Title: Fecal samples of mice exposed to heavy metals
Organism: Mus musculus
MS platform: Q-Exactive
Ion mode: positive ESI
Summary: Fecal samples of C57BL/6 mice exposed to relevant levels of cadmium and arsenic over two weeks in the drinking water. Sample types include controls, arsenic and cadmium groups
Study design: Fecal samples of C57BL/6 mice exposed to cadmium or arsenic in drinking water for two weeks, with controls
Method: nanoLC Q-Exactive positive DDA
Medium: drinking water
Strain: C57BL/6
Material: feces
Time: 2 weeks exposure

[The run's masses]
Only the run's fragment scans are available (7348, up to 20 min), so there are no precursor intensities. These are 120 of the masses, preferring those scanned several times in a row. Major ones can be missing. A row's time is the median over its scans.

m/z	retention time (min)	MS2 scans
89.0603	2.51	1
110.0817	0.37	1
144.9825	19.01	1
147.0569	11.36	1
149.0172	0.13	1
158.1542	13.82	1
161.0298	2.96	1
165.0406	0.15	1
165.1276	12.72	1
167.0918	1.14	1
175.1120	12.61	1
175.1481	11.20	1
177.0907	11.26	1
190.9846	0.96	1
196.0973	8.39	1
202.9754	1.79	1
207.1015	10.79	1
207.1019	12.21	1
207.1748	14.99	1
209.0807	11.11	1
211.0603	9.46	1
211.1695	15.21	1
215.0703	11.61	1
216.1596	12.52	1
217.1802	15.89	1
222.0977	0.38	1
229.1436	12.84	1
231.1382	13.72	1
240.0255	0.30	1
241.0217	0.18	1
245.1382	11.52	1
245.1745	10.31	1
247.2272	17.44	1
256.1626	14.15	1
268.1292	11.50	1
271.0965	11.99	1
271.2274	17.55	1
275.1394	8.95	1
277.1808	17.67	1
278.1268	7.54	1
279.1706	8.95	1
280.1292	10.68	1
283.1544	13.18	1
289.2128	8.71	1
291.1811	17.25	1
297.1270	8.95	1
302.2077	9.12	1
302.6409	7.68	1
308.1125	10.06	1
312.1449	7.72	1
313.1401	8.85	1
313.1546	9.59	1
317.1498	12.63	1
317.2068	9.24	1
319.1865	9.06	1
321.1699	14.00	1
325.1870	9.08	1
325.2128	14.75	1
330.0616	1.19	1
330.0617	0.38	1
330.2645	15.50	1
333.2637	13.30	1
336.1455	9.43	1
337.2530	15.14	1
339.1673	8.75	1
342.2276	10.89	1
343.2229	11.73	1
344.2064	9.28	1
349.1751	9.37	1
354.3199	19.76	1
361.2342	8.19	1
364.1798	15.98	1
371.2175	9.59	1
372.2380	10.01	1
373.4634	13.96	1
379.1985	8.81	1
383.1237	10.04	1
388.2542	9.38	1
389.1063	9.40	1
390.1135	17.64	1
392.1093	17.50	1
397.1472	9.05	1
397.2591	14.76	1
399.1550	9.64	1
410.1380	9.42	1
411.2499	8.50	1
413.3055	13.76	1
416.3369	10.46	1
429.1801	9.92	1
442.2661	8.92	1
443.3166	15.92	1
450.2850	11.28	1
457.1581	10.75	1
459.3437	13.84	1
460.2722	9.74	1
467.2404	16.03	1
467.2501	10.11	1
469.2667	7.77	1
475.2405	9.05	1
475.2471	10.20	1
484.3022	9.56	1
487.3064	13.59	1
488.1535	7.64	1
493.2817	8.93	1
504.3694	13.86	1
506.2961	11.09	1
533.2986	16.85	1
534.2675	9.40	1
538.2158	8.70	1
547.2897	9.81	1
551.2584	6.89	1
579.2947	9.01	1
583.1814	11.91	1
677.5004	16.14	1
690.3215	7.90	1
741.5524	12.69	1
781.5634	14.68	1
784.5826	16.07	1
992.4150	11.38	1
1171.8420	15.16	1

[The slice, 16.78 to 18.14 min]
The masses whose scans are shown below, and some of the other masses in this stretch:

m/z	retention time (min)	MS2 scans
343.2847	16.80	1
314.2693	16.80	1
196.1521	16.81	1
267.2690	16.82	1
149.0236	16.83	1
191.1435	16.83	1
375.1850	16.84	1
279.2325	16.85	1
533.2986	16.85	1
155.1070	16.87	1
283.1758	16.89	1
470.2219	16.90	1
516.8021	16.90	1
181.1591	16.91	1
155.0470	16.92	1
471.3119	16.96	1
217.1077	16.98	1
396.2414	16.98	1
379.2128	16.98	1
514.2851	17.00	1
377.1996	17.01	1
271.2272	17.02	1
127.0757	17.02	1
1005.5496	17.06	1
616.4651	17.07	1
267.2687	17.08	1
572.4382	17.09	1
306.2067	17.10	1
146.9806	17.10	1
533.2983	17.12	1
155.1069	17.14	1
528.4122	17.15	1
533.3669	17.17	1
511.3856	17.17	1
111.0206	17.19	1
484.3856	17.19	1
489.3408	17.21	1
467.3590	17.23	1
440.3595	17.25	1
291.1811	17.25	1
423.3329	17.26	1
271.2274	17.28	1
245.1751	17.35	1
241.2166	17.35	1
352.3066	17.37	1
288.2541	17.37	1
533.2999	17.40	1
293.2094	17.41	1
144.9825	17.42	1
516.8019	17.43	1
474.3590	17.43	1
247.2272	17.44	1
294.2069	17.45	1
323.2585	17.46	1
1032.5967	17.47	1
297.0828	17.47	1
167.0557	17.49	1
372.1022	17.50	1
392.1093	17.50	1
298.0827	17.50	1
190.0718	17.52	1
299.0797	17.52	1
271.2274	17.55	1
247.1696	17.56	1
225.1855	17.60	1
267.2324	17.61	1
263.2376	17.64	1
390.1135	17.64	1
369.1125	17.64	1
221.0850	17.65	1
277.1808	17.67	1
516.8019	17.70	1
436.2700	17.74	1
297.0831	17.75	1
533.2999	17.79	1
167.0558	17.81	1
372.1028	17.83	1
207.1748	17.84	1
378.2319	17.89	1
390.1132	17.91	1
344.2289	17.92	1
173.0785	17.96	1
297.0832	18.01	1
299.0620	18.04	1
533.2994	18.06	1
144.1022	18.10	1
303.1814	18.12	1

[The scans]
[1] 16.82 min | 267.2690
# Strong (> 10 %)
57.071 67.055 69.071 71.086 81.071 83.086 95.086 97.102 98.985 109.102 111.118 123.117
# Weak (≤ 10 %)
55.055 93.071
A weak lead: FOH 18:2, C18H34O, [M+H]+.
Annotated peaks:
m/z 123.117 C9H15+
m/z 111.118 C8H15+
m/z 109.102 C8H13+
m/z 97.102 C7H13+
m/z 95.086 C7H11+
m/z 93.071 C7H9+
m/z 83.086 C6H11+
m/z 81.071 C6H9+
m/z 71.086 C5H11+
m/z 69.071 C5H9+
m/z 67.055 C5H7+
m/z 57.071 C4H9+
m/z 55.055 C4H7+

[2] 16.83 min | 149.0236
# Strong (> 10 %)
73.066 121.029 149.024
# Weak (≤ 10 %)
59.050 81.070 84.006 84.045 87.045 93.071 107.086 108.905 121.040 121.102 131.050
Composition C8H5O3+; not identified further. May be an in-source fragment.

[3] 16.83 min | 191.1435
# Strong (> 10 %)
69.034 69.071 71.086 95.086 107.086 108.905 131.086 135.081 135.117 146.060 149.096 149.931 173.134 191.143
Ion C13H19O+, likely [M+H]+ of C13H18O; structure open.
Chance of each structure for C13H18O [M+H]+:
0.18 4-(2,6,6-trimethylcyclohex-2-en-1-ylidene)but-3-en-2-one, CC(=O)C=C=C1C(C)=CCCC1(C)C
0.14 Damascenone, CC=CC(=O)C1=C(C)C=CCC1(C)C
0.68 none of these
Annotated peaks:
m/z 191.143 C13H19O+ precursor
m/z 173.134 C13H17+ (loss of H2O)
m/z 149.096 C10H13O+ (loss of C3H6)
m/z 135.117 C10H15+ (loss of C3H4O)
m/z 135.081 C9H11O+ (loss of C4H8)
m/z 131.086 C10H11+ (loss of C3H8O)
m/z 107.086 C8H11+ (loss of C5H8O)
m/z 95.086 C7H11+ (loss of C6H8O)
m/z 71.086 C5H11+
m/z 69.071 C5H9+
m/z 69.034 C4H5O+

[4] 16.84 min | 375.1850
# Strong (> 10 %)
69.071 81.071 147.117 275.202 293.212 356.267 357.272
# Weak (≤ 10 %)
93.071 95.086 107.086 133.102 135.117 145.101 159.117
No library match. No confident formula. Fragments with one fitting formula: 159.117 C12H15+, 147.117 C11H15+, 145.101 C11H13+, 135.117 C10H15+, 133.102 C10H13+, 107.086 C8H11+, 95.086 C7H11+, 93.071 C7H9+, 81.071 C6H9+, 69.071 C5H9+.

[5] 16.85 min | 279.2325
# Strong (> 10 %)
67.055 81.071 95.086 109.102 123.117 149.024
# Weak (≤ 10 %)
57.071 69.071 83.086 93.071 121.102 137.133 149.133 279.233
Composition C18H31O2+; not identified further.
Annotated peaks:
m/z 279.233 C18H31O2+ precursor
m/z 149.133 C11H17+
m/z 137.133 C10H17+
m/z 123.117 C9H15+
m/z 121.102 C9H13+
m/z 109.102 C8H13+
m/z 95.086 C7H11+
m/z 93.071 C7H9+
m/z 83.086 C6H11+
m/z 81.071 C6H9+
m/z 69.071 C5H9+
m/z 67.055 C5H7+
m/z 57.071 C4H9+

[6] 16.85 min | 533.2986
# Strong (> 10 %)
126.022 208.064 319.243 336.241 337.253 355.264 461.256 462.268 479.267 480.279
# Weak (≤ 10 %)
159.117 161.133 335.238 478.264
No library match. No confident formula. Mass differences fit 3 H2O to 479.267. Fragments with one fitting formula: 161.133 C12H17+, 159.117 C12H15+.

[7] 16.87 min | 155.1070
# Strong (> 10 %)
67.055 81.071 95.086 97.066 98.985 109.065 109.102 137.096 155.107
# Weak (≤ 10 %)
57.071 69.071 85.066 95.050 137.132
Ion C9H15O2+, likely [M+H]+ of C9H14O2; structure open.
Annotated peaks:
m/z 155.107 C9H15O2+ precursor
m/z 137.096 C9H13O+ (loss of H2O)
m/z 109.102 C8H13+ (loss of CH2O2)
m/z 109.065 C7H9O+ (loss of C2H6O)
m/z 97.066 C6H9O+ (loss of C3H6O)
m/z 95.086 C7H11+ (loss of C2H4O2)
m/z 95.050 C6H7O+ (loss of C3H8O)
m/z 85.066 C5H9O+ (loss of C4H6O)
m/z 81.071 C6H9+ (loss of C3H6O2)
m/z 69.071 C5H9+ (loss of C4H6O2)
m/z 67.055 C5H7+ (loss of C4H8O2)
m/z 57.071 C4H9+ (loss of C5H6O2)

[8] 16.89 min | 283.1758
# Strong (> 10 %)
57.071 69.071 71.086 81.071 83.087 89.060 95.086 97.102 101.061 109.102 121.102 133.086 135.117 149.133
[M+H]+ of C12H26O7, probably Hexaethylene glycol, OCCOCCOCCOCCOCCOCCO. Likely class: Organooxygen compounds.
Chance of each structure for C12H26O7 [M+H]+:
0.87 Hexaethylene glycol, OCCOCCOCCOCCOCCOCCO
0.13 none of these
Annotated peaks:
m/z 149.133 C11H17+
m/z 135.117 C10H15+
m/z 133.086 C6H13O3+
m/z 121.102 C9H13+
m/z 109.102 C8H13+
m/z 101.061 C5H9O2+
m/z 97.102 C7H13+
m/z 95.086 C7H11+
m/z 89.060 C4H9O2+
m/z 83.087 C6H11+
m/z 81.071 C6H9+
m/z 71.086 C5H11+
m/z 69.071 C5H9+
m/z 57.071 C4H9+

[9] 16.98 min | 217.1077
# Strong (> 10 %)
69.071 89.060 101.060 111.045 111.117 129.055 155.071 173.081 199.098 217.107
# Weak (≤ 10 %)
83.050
Tentatively Lactone G (AA-DEG), O=C1CCCCC(=O)OCCOCCO1 (C10H16O5, [M+H]+).
Chance of each structure for C10H16O5 [M+H]+:
0.61 Lactone G (AA-DEG), O=C1CCCCC(=O)OCCOCCO1
0.39 none of these
Annotated peaks:
m/z 217.107 C10H17O5+ precursor
m/z 199.098 C10H15O4+ (loss of H2O)
m/z 173.081 C8H13O4+ (loss of C2H4O)
m/z 155.071 C8H11O3+ (loss of C2H6O2)
m/z 129.055 C6H9O3+ (loss of C4H8O2)
m/z 111.117 C8H15+
m/z 111.045 C6H7O2+
m/z 101.060 C5H9O2+
m/z 89.060 C4H9O2+
m/z 83.050 C5H7O+
m/z 69.071 C5H9+

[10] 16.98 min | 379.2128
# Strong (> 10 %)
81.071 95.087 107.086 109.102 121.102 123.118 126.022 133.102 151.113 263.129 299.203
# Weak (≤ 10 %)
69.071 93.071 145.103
Best ion formula, uncertain: C21H31O6+. Another ion of the same compound would help confirm this.
Annotated peaks:
m/z 299.203 C20H27O2+ (loss of CH4O4)
m/z 263.129 C15H19O4+
m/z 151.113 C10H15O+
m/z 145.103 C11H13+
m/z 133.102 C10H13+
m/z 123.118 C9H15+
m/z 121.102 C9H13+
m/z 109.102 C8H13+
m/z 107.086 C8H11+
m/z 95.087 C7H11+
m/z 93.071 C7H9+
m/z 81.071 C6H9+
m/z 69.071 C5H9+

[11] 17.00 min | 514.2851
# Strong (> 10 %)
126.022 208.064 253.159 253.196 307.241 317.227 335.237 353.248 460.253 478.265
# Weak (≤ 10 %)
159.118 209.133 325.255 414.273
Tentatively 7-oxo-taurodeoxycholate, CC(CCC(=O)NCCS(=O)(=O)O)C1CCC2C3C(=O)CC4CC(O)CCC4(C)C3CC(O)C12C (C26H43NO7S, [M+H]+).
Chance of each structure for C26H43NO7S [M+H]+:
0.50 7-oxo-taurodeoxycholate, CC(CCC(=O)NCCS(=O)(=O)O)C1CCC2C3C(=O)CC4CC(O)CCC4(C)C3CC(O)C12C
0.50 none of these
Annotated peaks:
m/z 478.265 C26H40NO5S+ (loss of 2 H2O)
m/z 460.253 C26H38NO4S+ (loss of 3 H2O)
m/z 353.248 C24H33O2+
m/z 335.237 C24H31O+
m/z 325.255 C23H33O+
m/z 317.227 C24H29+
m/z 253.196 C19H25+
m/z 253.159 C18H21O+
m/z 209.133 C16H17+
m/z 208.064 C7H14NO4S+
m/z 159.118 C12H15+
m/z 126.022 C2H8NO3S+

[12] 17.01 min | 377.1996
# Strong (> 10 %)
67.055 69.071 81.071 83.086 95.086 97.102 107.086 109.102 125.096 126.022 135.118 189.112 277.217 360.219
Best ion formula, uncertain: C18H33O6S+. Another ion of the same compound would help confirm this.
Annotated peaks:
m/z 277.217 C18H29O2+
m/z 189.112 C9H17O4+
m/z 135.118 C10H15+
m/z 125.096 C8H13O+
m/z 109.102 C8H13+
m/z 107.086 C8H11+
m/z 97.102 C7H13+
m/z 95.086 C7H11+
m/z 83.086 C6H11+
m/z 81.071 C6H9+
m/z 69.071 C5H9+
m/z 67.055 C5H7+

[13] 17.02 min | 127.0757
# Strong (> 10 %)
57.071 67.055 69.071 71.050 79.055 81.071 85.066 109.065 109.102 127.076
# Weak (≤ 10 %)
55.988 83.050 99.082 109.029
Ion C7H11O2+, likely [M+H]+ of C7H10O2; structure open.
Chance of each structure for C7H10O2 [M+H]+:
0.04 2-oxohept-3-enal, CCCC=CC(=O)C=O
0.03 5-[(E)-prop-1-enyl]oxolan-2-one, CC=CC1CCC(=O)O1
0.03 6-hydroxy-2-methylhexa-2,4-dienal, CC(C=O)=CC=CCO
0.90 none of these
Annotated peaks:
m/z 127.076 C7H11O2+ precursor
m/z 109.065 C7H9O+ (loss of H2O)
m/z 99.082 C6H11O+ (loss of CO)
m/z 85.066 C5H9O+ (loss of C2H2O)
m/z 83.050 C5H7O+ (loss of C2H4O)
m/z 81.071 C6H9+ (loss of CH2O2)
m/z 79.055 C6H7+ (loss of CH4O2)
m/z 71.050 C4H7O+ (loss of C3H4O)
m/z 69.071 C5H9+ (loss of C2H2O2)
m/z 67.055 C5H7+ (loss of C2H4O2)
m/z 57.071 C4H9+ (loss of C3H2O2)

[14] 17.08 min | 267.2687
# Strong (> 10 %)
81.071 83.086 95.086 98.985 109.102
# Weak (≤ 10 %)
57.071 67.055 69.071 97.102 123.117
Ion C18H35O+, likely [M+H]+ of C18H34O; structure open. Much of the strong signal is not assigned to this ion.

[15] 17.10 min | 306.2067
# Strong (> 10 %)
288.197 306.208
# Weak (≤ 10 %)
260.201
Ion C18H28NO3+, likely [M+H]+ of C18H27NO3; structure open.
Chance of each structure for C18H27NO3 [M+H]+:
0.14 COc1cc2c(cc1O)CCN1CC(CC(C)C)C(O)CC21
0.06 CC(C)CC1CN2CCc3cc(O)c(CO)cc3C2CC1O
0.05 CC(C)CC1CN2CCc3cc(CO)c(O)cc3C2CC1O
0.75 none of these
Annotated peaks:
m/z 306.208 C18H28NO3+ precursor
m/z 288.197 C18H26NO2+ (loss of H2O)
m/z 260.201 C17H26NO+ (loss of CH2O2)

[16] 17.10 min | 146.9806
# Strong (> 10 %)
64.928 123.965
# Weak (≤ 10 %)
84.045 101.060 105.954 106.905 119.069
Likely inorganic or metal-containing ion.

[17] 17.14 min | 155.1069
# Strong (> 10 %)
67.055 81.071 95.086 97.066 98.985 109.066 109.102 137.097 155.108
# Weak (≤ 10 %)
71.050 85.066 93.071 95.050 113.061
Ion C9H15O2+, likely [M+H]+ of C9H14O2; structure open.
Annotated peaks:
m/z 155.108 C9H15O2+ precursor
m/z 137.097 C9H13O+ (loss of H2O)
m/z 113.061 C6H9O2+ (loss of C3H6)
m/z 109.102 C8H13+ (loss of CH2O2)
m/z 109.066 C7H9O+ (loss of C2H6O)
m/z 97.066 C6H9O+ (loss of C3H6O)
m/z 95.086 C7H11+ (loss of C2H4O2)
m/z 95.050 C6H7O+ (loss of C3H8O)
m/z 93.071 C7H9+ (loss of C2H6O2)
m/z 85.066 C5H9O+ (loss of C4H6O)
m/z 81.071 C6H9+ (loss of C3H6O2)
m/z 71.050 C4H7O+ (loss of C5H8O)
m/z 67.055 C5H7+ (loss of C4H8O2)

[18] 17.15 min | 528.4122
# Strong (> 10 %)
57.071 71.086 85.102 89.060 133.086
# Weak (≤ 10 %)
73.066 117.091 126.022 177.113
Likely CCCCCCCCCCOCCOCCOCCOCCOCCOCCOCCOCCO or a close isomer (C26H54O9, [M+NH4]+).
Annotated peaks:
m/z 177.113 C8H17O4+
m/z 133.086 C6H13O3+
m/z 117.091 C6H13O2+
m/z 89.060 C4H9O2+
m/z 85.102 C6H13+
m/z 73.066 C4H9O+
m/z 71.086 C5H11+
m/z 57.071 C4H9+

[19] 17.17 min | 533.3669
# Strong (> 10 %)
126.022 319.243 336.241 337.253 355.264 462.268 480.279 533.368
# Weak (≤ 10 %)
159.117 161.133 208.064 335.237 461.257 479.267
Appears at about the same time as scan 18, and the two masses fit one molecule, C26H54O9, as [M+NH4]+ there and [M+Na]+ here. The ion is then C26H54NaO9+.

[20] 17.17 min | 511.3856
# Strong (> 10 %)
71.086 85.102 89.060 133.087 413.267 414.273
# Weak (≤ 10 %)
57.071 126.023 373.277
Elutes with scan 18, and the two masses fit one molecule, C26H54O9, as [M+NH4]+ there and [M+H]+ here. The ion is then C26H55O9+.
Chance of each structure for C26H54O9 [M+H]+:
0.49 CCCCCCCCCCOCCOCCOCCOCCOCCOCCOCCOCCO
0.51 none of these
Annotated peaks:
m/z 133.087 C6H13O3+
m/z 89.060 C4H9O2+
m/z 85.102 C6H13+
m/z 71.086 C5H11+
m/z 57.071 C4H9+

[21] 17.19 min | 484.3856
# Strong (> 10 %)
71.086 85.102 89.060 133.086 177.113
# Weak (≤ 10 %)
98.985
Tentatively CCCCCCCCCCOCCOCCOCCOCCOCCOCCOCCO or a related isomer (C24H50O8, [M+NH4]+).
Annotated peaks:
m/z 177.113 C8H17O4+
m/z 133.086 C6H13O3+
m/z 89.060 C4H9O2+
m/z 85.102 C6H13+
m/z 71.086 C5H11+

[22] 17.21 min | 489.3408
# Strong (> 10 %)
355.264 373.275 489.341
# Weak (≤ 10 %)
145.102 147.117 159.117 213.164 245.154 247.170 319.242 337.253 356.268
Elutes with scan 21, and together they fit one molecule, C24H50O8, as [M+NH4]+ there and [M+Na]+ here. Without that clue: Best ion formula, uncertain: C29H46NO5+. What was isolated is the M+1 isotope of that ion.

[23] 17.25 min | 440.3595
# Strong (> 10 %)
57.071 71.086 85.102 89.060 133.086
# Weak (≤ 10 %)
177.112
Tentatively CCCCCCCCCCOCCOCCOCCOCCOCCOCCO or a related isomer (C22H46O7, [M+NH4]+).
Annotated peaks:
m/z 177.112 C8H17O4+
m/z 133.086 C6H13O3+
m/z 89.060 C4H9O2+
m/z 85.102 C6H13+
m/z 71.086 C5H11+
m/z 57.071 C4H9+

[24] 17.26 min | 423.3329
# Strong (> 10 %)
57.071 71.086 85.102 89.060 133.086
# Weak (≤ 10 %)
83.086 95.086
Comes out with scan 23, and the two masses fit one molecule, C22H46O7, as [M+NH4]+ there and [M+H]+ here. Tentatively CCCCCCCCCCOCCOCCOCCOCCOCCOCCO or a related isomer (C22H46O7, [M+H]+).
Annotated peaks:
m/z 133.086 C6H13O3+
m/z 95.086 C7H11+
m/z 89.060 C4H9O2+
m/z 85.102 C6H13+
m/z 83.086 C6H11+
m/z 71.086 C5H11+
m/z 57.071 C4H9+

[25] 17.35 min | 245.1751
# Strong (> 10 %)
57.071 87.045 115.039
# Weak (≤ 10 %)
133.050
Ion C13H25O4+, likely [M+H]+ of C13H24O4; structure open.
Annotated peaks:
m/z 133.050 C5H9O4+
m/z 115.039 C5H7O3+
m/z 87.045 C4H7O2+
m/z 57.071 C4H9+

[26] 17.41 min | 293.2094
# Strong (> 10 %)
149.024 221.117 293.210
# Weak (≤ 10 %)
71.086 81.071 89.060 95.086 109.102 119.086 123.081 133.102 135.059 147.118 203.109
Ion C16H30NaO3+, likely [M+Na]+ of C16H30O3; structure open. Another ion of the same compound would help confirm this.
Annotated peaks:
m/z 293.210 C16H30NaO3+ precursor
m/z 221.117 C11H18NaO3+ (loss of C5H12)
m/z 147.118 C11H15+
m/z 133.102 C10H13+
m/z 123.081 C8H11O+
m/z 119.086 C9H11+
m/z 109.102 C8H13+
m/z 95.086 C7H11+
m/z 81.071 C6H9+
m/z 71.086 C5H11+

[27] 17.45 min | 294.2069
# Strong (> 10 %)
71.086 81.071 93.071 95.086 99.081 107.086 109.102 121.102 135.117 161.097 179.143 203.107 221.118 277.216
Ion C17H28NO3+, likely [M+NH4]+ of C17H24O3; structure open.
Annotated peaks:
m/z 221.118 C13H17O3+ (loss of C4H11N)
m/z 179.143 C12H19O+
m/z 161.097 C11H13O+
m/z 135.117 C10H15+
m/z 121.102 C9H13+
m/z 109.102 C8H13+
m/z 107.086 C8H11+
m/z 99.081 C6H11O+
m/z 95.086 C7H11+
m/z 93.071 C7H9+
m/z 81.071 C6H9+
m/z 71.086 C5H11+

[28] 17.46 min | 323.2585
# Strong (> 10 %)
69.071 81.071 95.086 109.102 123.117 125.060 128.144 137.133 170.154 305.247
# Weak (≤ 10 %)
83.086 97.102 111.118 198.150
Best ion formula, uncertain: C20H35O3+. Much of the strong signal is not assigned to this ion.

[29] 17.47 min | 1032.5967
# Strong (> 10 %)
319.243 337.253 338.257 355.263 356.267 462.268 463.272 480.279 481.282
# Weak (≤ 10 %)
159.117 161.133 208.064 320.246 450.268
Composition C52H91N2O14S2+; not identified further. What was isolated is the M+1 isotope of that ion.

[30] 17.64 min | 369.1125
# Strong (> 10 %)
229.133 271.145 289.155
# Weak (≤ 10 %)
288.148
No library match. Formula candidates: C16H21N2O6S+ 0.49. Mass differences fit SO3 to 289.155.

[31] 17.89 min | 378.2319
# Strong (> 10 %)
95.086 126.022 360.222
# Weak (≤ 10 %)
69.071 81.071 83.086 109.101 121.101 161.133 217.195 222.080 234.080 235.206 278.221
Best ion formula, uncertain: C18H36NO5S+.
Annotated peaks:
m/z 360.222 C18H34NO4S+ (loss of H2O)
m/z 235.206 C16H27O+
m/z 234.080 C9H16NO4S+
m/z 222.080 C8H16NO4S+
m/z 161.133 C12H17+
m/z 126.022 C2H8NO3S+
m/z 121.101 C9H13+
m/z 109.101 C8H13+
m/z 95.086 C7H11+
m/z 83.086 C6H11+
m/z 81.071 C6H9+
m/z 69.071 C5H9+

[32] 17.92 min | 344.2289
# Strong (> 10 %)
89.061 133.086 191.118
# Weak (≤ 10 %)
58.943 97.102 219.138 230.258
Tentatively heptaethylene glycol, OCCOCCOCCOCCOCCOCCOCCO (C14H30O8, [M+NH4]+).
Chance of each structure for C14H30O8 [M+NH4]+:
0.66 heptaethylene glycol, OCCOCCOCCOCCOCCOCCOCCO
0.34 none of these
Annotated peaks:
m/z 133.086 C6H13O3+
m/z 97.102 C7H13+
m/z 89.061 C4H9O2+

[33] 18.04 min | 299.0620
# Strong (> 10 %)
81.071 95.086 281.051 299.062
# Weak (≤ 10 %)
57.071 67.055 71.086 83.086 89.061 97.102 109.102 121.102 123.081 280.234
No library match. No confident formula. Fragments with one fitting formula: 97.102 C7H13+, 95.086 C7H11+, 89.061 C4H9O2+, 83.086 C6H11+, 81.071 C6H9+, 71.086 C5H11+, 67.055 C5H7+, 57.071 C4H9+.

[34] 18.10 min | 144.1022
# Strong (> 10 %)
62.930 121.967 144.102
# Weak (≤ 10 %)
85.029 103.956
Best ion formula, uncertain: C7H14NO2+. Much of the strong signal is not assigned to this ion.

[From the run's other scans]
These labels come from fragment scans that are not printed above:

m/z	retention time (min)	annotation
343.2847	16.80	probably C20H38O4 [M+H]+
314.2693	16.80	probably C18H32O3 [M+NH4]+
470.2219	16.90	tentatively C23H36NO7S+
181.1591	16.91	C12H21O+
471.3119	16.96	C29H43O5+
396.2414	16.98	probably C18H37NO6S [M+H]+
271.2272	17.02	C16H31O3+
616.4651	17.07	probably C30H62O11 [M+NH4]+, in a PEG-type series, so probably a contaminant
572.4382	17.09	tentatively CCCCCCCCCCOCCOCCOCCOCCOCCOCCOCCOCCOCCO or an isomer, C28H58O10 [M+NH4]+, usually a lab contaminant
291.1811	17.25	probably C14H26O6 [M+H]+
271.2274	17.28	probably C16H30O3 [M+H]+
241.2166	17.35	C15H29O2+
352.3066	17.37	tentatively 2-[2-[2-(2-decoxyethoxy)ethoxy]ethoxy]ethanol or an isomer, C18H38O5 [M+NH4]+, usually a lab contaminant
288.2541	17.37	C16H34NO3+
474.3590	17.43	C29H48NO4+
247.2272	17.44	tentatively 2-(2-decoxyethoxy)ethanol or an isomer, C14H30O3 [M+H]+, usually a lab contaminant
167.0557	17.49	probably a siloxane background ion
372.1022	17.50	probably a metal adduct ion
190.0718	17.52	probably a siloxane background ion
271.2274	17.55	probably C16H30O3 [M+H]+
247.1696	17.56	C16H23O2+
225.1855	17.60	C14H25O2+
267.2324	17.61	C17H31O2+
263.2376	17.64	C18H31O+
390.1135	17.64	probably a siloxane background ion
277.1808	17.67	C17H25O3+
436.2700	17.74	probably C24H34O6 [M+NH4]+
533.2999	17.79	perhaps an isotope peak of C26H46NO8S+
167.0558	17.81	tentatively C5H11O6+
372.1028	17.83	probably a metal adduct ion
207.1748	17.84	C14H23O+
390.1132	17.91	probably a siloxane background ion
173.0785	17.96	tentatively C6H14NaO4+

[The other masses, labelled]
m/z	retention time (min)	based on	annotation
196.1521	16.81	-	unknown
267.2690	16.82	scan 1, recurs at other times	tentatively FOH 18:2, C18H34O [M+H]+ (perhaps background, or a peak's tail)
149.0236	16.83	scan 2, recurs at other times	probably C8H5O3+ (perhaps background, or a peak's tail)
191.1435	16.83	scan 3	probably C13H18O [M+H]+
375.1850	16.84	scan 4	unknown
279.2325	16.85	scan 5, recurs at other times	C18H31O2+ (perhaps background, or a peak's tail)
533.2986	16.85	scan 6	unknown
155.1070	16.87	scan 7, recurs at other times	probably C9H14O2 [M+H]+ (perhaps background, or a peak's tail)
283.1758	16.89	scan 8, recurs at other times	likely Hexaethylene glycol, C12H26O7 [M+H]+, usually a lab contaminant (perhaps background, or a peak's tail)
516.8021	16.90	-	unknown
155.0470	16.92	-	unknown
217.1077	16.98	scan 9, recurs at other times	tentatively Lactone G (AA-DEG), C10H16O5 [M+H]+, usually a lab contaminant (perhaps background, or a peak's tail)
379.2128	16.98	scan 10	tentatively C21H31O6+
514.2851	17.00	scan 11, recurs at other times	tentatively 7-oxo-taurodeoxycholate, C26H43NO7S [M+H]+ (perhaps background, or a peak's tail)
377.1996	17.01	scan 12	tentatively C18H33O6S+
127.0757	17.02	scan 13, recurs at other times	probably C7H10O2 [M+H]+ (perhaps background, or a peak's tail)
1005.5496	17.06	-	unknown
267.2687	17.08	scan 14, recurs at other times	probably C18H34O [M+H]+ (the spectrum may be mixed) (perhaps background, or a peak's tail)
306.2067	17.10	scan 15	probably C18H27NO3 [M+H]+
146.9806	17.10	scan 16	probably an inorganic or metal-containing ion
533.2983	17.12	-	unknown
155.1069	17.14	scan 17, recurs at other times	probably C9H14O2 [M+H]+ (perhaps background, or a peak's tail)
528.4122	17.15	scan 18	likely CCCCCCCCCCOCCOCCOCCOCCOCCOCCOCCOCCO or an isomer, C26H54O9 [M+NH4]+, usually a lab contaminant
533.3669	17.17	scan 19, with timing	probably [M+Na]+ of the molecule that gives 528.4122 (likely CCCCCCCCCCOCCOCCOCCOCCOCCOCCOCCOCCO or an isomer), usually a lab contaminant
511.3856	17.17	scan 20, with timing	probably [M+H]+ of the molecule that gives 528.4122 (likely CCCCCCCCCCOCCOCCOCCOCCOCCOCCOCCOCCO or an isomer), usually a lab contaminant
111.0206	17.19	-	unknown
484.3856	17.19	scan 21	tentatively CCCCCCCCCCOCCOCCOCCOCCOCCOCCOCCO or an isomer, C24H50O8 [M+NH4]+, usually a lab contaminant
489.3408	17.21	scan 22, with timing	probably [M+Na]+ of the molecule that gives 484.3856 (tentatively CCCCCCCCCCOCCOCCOCCOCCOCCOCCOCCO or an isomer), usually a lab contaminant
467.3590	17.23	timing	probably [M+H]+ of the molecule that gives 484.3856 (tentatively CCCCCCCCCCOCCOCCOCCOCCOCCOCCOCCO or an isomer), usually a lab contaminant
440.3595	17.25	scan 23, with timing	probably [M+NH4]+ of the molecule that gives 423.3329 (tentatively CCCCCCCCCCOCCOCCOCCOCCOCCOCCO or an isomer), usually a lab contaminant
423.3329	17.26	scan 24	tentatively CCCCCCCCCCOCCOCCOCCOCCOCCOCCO or an isomer, C22H46O7 [M+H]+, usually a lab contaminant
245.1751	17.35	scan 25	probably C13H24O4 [M+H]+
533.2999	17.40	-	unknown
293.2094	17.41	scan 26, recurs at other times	probably C16H30O3 [M+Na]+ (perhaps background, or a peak's tail)
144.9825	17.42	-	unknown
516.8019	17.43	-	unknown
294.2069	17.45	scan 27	probably C17H24O3 [M+NH4]+
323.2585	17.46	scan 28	tentatively C20H35O3+ (the spectrum may be mixed)
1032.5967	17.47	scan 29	perhaps an isotope peak of C52H91N2O14S2+
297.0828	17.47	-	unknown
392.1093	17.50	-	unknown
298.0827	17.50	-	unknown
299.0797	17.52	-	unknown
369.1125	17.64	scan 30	unknown
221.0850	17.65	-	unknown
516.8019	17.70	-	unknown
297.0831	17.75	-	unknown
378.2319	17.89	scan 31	tentatively C18H36NO5S+
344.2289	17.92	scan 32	tentatively heptaethylene glycol, C14H30O8 [M+NH4]+, usually a lab contaminant
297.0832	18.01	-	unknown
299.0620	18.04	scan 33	unknown
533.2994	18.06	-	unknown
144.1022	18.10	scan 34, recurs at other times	tentatively C7H14NO2+ (the spectrum may be mixed) (perhaps background, or a peak's tail)
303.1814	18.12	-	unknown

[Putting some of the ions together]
- At 17.15 min, 3 masses probably come from one molecule, likely CCCCCCCCCCOCCOCCOCCOCCOCCOCCOCCOCCO or an isomer (C26H54O9), usually a lab contaminant: 528.4122 [M+NH4]+, 511.3856 [M+H]+ and 533.3669 [M+Na]+.
- At 17.19 min, 3 masses probably come from one molecule, tentatively CCCCCCCCCCOCCOCCOCCOCCOCCOCCOCCO or an isomer (C24H50O8), usually a lab contaminant: 484.3856 [M+NH4]+, 467.3590 [M+H]+ and 489.3408 [M+Na]+.
- At 17.26 min, 2 masses probably come from one molecule, tentatively CCCCCCCCCCOCCOCCOCCOCCOCCOCCO or an isomer (C22H46O7), usually a lab contaminant: 423.3329 [M+H]+ and 440.3595 [M+NH4]+.